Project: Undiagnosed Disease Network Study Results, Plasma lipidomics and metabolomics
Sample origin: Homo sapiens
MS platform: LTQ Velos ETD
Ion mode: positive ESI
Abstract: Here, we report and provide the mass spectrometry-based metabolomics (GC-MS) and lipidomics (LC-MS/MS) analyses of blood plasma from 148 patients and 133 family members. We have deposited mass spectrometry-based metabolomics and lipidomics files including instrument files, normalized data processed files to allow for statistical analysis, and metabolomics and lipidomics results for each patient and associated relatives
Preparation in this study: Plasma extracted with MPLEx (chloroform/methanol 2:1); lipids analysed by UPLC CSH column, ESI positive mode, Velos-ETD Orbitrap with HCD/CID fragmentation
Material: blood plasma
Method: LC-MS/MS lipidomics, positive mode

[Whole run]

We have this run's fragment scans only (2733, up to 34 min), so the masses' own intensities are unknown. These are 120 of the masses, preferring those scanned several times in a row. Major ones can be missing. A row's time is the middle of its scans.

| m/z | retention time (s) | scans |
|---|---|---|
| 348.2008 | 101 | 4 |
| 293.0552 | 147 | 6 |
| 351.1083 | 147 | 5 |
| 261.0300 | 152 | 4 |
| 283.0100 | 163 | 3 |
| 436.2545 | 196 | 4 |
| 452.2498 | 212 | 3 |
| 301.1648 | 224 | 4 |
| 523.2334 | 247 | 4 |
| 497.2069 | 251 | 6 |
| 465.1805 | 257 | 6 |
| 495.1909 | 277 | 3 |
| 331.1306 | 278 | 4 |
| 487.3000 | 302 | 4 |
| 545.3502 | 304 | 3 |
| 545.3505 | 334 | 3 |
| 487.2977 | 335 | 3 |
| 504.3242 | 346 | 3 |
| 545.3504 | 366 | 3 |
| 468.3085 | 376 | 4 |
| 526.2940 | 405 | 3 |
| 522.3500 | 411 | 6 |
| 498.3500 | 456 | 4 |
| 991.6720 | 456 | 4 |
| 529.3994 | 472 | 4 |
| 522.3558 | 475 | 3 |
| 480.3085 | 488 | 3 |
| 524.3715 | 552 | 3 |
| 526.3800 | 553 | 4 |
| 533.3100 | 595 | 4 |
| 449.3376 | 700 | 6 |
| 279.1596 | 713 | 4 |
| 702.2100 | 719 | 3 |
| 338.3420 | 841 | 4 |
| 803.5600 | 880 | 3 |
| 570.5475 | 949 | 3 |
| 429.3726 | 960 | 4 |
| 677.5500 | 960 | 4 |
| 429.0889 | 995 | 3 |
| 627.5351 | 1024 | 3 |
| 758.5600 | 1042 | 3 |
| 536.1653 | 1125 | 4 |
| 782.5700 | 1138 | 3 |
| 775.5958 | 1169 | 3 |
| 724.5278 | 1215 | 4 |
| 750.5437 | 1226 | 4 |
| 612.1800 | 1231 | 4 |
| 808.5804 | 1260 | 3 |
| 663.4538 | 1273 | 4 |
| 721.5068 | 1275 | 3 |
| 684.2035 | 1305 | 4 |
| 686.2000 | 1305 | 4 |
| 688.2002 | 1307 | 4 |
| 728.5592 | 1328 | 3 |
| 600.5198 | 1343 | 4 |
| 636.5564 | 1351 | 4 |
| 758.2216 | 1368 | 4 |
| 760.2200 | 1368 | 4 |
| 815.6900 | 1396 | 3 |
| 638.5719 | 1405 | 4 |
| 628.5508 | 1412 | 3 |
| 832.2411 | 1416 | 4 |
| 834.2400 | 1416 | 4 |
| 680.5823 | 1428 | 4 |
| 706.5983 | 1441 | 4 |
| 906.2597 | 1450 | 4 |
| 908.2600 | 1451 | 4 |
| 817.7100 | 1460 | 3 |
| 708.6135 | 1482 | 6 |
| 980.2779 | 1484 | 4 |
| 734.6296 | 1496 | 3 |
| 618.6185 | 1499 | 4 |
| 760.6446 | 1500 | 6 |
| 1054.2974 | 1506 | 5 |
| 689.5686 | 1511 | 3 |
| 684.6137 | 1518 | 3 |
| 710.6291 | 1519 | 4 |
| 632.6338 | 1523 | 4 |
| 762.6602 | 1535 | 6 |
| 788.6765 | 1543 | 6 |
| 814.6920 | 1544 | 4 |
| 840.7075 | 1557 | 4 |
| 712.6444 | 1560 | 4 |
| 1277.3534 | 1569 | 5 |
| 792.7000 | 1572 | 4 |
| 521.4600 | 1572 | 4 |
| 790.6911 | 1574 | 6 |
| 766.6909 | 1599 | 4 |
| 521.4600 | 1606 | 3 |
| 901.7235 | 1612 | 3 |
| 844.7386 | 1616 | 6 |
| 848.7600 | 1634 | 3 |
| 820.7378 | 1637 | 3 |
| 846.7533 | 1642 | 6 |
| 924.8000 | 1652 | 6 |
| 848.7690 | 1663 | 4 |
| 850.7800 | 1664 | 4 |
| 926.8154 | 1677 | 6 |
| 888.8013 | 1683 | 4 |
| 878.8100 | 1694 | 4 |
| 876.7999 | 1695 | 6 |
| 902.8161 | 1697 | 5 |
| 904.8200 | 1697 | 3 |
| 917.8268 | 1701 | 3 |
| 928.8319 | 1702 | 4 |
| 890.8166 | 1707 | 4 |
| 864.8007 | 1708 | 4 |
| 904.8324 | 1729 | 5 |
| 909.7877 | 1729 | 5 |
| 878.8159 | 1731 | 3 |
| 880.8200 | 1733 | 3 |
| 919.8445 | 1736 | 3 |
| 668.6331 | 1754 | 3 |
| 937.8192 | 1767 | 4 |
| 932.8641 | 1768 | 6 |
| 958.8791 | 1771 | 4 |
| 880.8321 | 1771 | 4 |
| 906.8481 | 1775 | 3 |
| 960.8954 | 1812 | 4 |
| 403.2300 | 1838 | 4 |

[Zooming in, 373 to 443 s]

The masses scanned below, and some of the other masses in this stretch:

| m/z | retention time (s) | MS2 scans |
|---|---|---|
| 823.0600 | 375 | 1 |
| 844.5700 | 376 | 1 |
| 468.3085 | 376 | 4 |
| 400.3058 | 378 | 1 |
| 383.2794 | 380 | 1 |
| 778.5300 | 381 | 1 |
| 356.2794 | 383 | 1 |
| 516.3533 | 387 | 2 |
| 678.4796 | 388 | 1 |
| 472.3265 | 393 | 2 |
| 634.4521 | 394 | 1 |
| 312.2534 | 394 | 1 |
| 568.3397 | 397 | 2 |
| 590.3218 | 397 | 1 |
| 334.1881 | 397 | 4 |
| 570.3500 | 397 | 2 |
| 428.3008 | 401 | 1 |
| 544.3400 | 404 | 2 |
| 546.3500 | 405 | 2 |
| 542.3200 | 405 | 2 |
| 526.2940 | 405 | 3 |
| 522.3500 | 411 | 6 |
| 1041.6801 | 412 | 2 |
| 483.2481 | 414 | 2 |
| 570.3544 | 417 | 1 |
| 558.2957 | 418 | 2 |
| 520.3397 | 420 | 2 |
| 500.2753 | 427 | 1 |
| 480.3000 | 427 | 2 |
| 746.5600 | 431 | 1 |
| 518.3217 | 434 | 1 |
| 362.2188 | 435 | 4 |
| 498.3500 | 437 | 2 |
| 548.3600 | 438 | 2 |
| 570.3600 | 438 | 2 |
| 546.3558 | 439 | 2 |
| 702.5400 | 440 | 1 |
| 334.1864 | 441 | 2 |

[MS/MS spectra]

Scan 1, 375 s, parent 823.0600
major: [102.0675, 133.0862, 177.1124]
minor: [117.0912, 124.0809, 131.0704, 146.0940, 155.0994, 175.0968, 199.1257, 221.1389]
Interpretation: Fragments with one fitting formula: 133.0862 C6H13O3+, 131.0704 C6H11O3+, 117.0912 C6H13O2+.

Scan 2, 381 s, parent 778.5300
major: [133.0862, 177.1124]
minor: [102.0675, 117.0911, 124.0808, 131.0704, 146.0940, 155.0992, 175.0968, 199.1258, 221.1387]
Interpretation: Fragments with one fitting formula: 133.0862 C6H13O3+, 131.0704 C6H11O3+, 117.0911 C6H13O2+.

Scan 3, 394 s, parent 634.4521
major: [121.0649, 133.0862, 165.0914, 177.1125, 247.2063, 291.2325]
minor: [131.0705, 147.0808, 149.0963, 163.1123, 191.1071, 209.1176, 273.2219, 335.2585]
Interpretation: Tentatively Nonoxynol-9, CCCCCCCCCc1ccc(OCCOCCOCCOCCOCCOCCOCCOCCOCCO)cc1 (C33H60O10, [M+NH4]+). (p = 0.52). Likely class: Phenol ethers.
Structure candidates for C33H60O10 [M+NH4]+, most likely first:
  Nonoxynol-9, CCCCCCCCCc1ccc(OCCOCCOCCOCCOCCOCCOCCOCCOCCO)cc1: 52%
  CCC(C)CCC(CC)c1ccc(OCCOCCOCCOCCOCCOCCOCCOCCOCCO)cc1: 7%
  CCC(C)CC(C)(CC)c1ccc(OCCOCCOCCOCCOCCOCCOCCOCCOCCO)cc1: 6%
  CCCCCCC(C)(C)c1ccc(OCCOCCOCCOCCOCCOCCOCCOCCOCCO)cc1: 5%
  other: 30%
Peaks:
  121.0649 C8H9O+
  131.0705 C6H11O3+
  133.0862 C6H13O3+
  147.0808 C10H11O+
  149.0963 C10H13O+
  163.1123 C11H15O+
  165.0914 C10H13O2+
  177.1125 C8H17O4+
  191.1071 C12H15O2+
  209.1176 C12H17O3+
  247.2063 C17H27O+
  273.2219 C19H29O+
  291.2325 C19H31O2+
  335.2585 C21H35O3+

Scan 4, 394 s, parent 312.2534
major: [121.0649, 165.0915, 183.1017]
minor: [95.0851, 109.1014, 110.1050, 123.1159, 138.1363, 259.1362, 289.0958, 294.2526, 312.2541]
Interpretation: [M+NH4]+ of C18H30O3, probably NP-40, CC(C)(C)CC(C)(C)c1ccc(OCCOCCO)cc1. (p = 0.73).
Structure candidates for C18H30O3 [M+NH4]+, most likely first:
  NP-40, CC(C)(C)CC(C)(C)c1ccc(OCCOCCO)cc1: 73%
  other: 27%
Peaks:
  95.0851 C7H11+
  109.1014 C8H13+
  121.0649 C8H9O+
  165.0915 C10H13O2+
  183.1017 C10H15O3+ from *c1ccc(OCCOCCO)cc1
  312.2541 C18H34NO3+ (precursor)

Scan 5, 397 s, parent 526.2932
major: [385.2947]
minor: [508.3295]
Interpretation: Tentative composition C27H45NO7P+. A better scan would help confirm this.

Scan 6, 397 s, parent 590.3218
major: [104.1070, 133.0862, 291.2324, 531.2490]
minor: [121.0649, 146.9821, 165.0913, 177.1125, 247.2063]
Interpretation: A weak lead: LPC 22:6, C30H50NO7P, [M+Na]+. (p = 0.64).
Peaks:
  104.1070 C5H14NO+
  121.0649 C8H9O+
  146.9821 C2H5NaO4P+
  165.0913 C10H13O2+
  247.2063 C17H27O+
  291.2324 C19H31O2+
  531.2490 C27H41NaO7P+ (C3H9N lost)

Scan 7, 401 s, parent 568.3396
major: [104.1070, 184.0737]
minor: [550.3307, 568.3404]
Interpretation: Comes out with scan 6, and the two masses fit one molecule, C30H50NO7P, as [M+Na]+ there and [M+H]+ here. Fragments are those of a lysophosphatidylcholine. Mass fits LPC 22:6, C30H50NO7P, as [M+H]+.
Peaks:
  104.1070 C5H14NO+
  184.0737 C5H15NO4P+
  550.3307 C30H49NO6P+ (H2O lost)
  568.3404 C30H51NO7P+ (precursor)

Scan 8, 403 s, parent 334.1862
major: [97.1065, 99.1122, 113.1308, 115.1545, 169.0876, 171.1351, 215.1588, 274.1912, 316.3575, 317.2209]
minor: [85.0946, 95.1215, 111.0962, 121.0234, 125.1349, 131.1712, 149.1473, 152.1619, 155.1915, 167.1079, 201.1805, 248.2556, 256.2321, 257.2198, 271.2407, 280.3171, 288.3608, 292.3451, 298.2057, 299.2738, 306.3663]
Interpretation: Tentative composition C15H28NO7+. A better scan would help confirm this.

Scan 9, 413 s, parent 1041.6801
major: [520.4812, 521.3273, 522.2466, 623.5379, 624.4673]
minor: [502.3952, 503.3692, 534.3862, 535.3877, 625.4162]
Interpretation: Tentative composition C52H101N2O14P2+. The selected precursor is its M+2 isotope peak.

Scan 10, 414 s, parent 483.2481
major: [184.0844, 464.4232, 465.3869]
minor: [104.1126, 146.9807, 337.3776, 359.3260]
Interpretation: Tentative composition C23H41NaO7P+. This ion alone may not settle the call.

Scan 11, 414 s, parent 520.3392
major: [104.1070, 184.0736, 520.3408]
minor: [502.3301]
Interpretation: LPC 18:2, C26H50NO7P, [M+H]+; lysophosphatidylcholine by its class-specific fragments. Double-bond position and branching are not determined.
Peaks:
  104.1070 C5H14NO+
  184.0736 C5H15NO4P+
  502.3301 C26H49NO6P+ (H2O lost)
  520.3408 C26H51NO7P+ (precursor)

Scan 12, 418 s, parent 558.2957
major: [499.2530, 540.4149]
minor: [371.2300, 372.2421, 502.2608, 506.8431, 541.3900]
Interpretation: Appears at about the same time as scan 11, and together they fit one molecule, C26H50NO7P, as [M+H]+ there and [M+K]+ here. So this ion is probably C26H50KNO7P+.

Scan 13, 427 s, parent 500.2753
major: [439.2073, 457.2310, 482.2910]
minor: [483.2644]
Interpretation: The ion is C23H44NNaO7P+. A better scan would help confirm this.

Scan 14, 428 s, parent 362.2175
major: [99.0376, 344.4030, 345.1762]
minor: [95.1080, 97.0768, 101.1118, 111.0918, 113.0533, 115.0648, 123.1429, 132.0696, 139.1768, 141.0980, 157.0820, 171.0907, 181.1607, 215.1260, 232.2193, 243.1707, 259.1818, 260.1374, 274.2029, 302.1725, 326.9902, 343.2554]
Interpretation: The ion is C17H32NO7+. A better scan would help confirm this.

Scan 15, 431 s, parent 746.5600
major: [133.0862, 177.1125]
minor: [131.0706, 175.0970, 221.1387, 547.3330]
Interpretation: [M+NH4]+ of C37H76O13; a weak lead is CCCCCCCCCCCCCOCCOCCOCCOCCOCCOCCOCCOCCOCCOCCOCCOCCO or something close to it. (p = 0.51). Likely class: Organooxygen compounds.
Structure candidates for C37H76O13 [M+NH4]+, most likely first:
  CCCCCCCCCCCCCOCCOCCOCCOCCOCCOCCOCCOCCOCCOCCOCCOCCO: 35%
  CC(C)CCCCCCCCCCOCCOCCOCCOCCOCCOCCOCCOCCOCCOCCOCCOCCO: 6%
  other: 59%
Peaks:
  131.0706 C6H11O3+
  133.0862 C6H13O3+
  175.0970 C8H15O4+
  177.1125 C8H17O4+
  221.1387 C10H21O5+
  547.3330 C24H51O13+

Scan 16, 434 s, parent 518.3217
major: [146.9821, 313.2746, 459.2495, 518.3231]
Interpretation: A weak lead: LPC 16:0, C24H50NO7P, [M+Na]+. (p = 0.64).
Peaks:
  146.9821 C2H5NaO4P+
  313.2746 C19H37O3+
  459.2495 C21H41NaO7P+ (C3H9N lost)
  518.3231 C24H50NNaO7P+ (precursor)

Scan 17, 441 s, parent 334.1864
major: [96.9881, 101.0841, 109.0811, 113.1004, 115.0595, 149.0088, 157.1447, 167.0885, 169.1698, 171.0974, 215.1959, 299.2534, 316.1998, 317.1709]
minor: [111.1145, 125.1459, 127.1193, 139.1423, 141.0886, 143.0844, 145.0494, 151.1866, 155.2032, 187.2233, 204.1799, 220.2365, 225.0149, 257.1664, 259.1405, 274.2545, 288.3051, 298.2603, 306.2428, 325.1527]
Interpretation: The ion is C15H28NO7+. A better scan would help confirm this.

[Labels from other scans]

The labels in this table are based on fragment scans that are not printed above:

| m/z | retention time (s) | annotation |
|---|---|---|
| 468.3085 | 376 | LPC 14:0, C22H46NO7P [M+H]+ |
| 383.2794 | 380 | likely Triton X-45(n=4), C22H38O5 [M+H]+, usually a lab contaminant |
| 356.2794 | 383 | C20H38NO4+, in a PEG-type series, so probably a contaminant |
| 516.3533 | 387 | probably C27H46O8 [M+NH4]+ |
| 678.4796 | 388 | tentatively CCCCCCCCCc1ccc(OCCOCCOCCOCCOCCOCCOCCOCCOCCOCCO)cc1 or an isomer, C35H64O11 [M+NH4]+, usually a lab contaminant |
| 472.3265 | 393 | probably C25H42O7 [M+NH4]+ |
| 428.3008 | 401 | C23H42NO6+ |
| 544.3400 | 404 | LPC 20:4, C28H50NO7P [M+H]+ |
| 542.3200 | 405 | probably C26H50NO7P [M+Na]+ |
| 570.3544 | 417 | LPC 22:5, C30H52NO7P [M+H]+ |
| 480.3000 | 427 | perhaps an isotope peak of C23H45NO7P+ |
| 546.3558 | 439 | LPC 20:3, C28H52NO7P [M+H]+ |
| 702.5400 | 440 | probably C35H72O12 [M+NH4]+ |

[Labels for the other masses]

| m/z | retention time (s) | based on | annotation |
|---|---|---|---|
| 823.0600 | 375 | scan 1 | unknown |
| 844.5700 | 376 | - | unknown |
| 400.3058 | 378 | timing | probably [M+NH4]+ of the molecule that gives 383.2794 (likely Triton X-45(n=4)), usually a lab contaminant |
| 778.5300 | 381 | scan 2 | unknown |
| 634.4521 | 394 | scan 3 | tentatively Nonoxynol-9, C33H60O10 [M+NH4]+, usually a lab contaminant |
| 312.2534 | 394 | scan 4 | likely NP-40, C18H30O3 [M+NH4]+, usually a lab contaminant |
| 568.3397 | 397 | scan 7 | LPC 22:6, C30H50NO7P [M+H]+ |
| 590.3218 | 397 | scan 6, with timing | probably [M+Na]+ of the molecule that gives 568.3397 (LPC 22:6) |
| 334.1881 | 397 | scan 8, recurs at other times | tentatively C15H28NO7+ (perhaps background, or a peak's tail) |
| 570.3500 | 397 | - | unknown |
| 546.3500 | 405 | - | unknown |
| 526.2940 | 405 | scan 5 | tentatively C27H45NO7P+ |
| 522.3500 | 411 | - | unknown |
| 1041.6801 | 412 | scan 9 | perhaps an isotope peak of C52H101N2O14P2+ |
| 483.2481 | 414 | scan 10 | tentatively C23H41NaO7P+ |
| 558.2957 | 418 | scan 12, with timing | probably [M+K]+ of the molecule that gives 520.3397 (LPC 18:2) |
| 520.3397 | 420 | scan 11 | LPC 18:2, C26H50NO7P [M+H]+ |
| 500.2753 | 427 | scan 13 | probably C23H44NNaO7P+ |
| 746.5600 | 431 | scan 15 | tentatively CCCCCCCCCCCCCOCCOCCOCCOCCOCCOCCOCCOCCOCCOCCOCCOCCO or an isomer, C37H76O13 [M+NH4]+, usually a lab contaminant |
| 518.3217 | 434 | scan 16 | tentatively LPC 16:0, C24H50NO7P [M+Na]+ |
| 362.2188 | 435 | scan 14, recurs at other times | probably C17H32NO7+ (perhaps background, or a peak's tail) |
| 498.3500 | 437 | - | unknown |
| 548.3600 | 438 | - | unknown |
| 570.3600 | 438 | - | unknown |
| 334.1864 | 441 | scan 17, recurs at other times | probably C15H28NO7+ (perhaps background, or a peak's tail) |

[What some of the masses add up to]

- At 380 s, 2 masses probably come from one molecule, likely Triton X-45(n=4) (C22H38O5), usually a lab contaminant: 383.2794 [M+H]+ and 400.3058 [M+NH4]+.
- At 397 s, 2 masses probably come from one molecule, LPC 22:6 (C30H50NO7P): 568.3397 [M+H]+ and 590.3218 [M+Na]+.
- At 420 s, 2 masses probably come from one molecule, LPC 18:2 (C26H50NO7P): 520.3397 [M+H]+ and 558.2957 [M+K]+.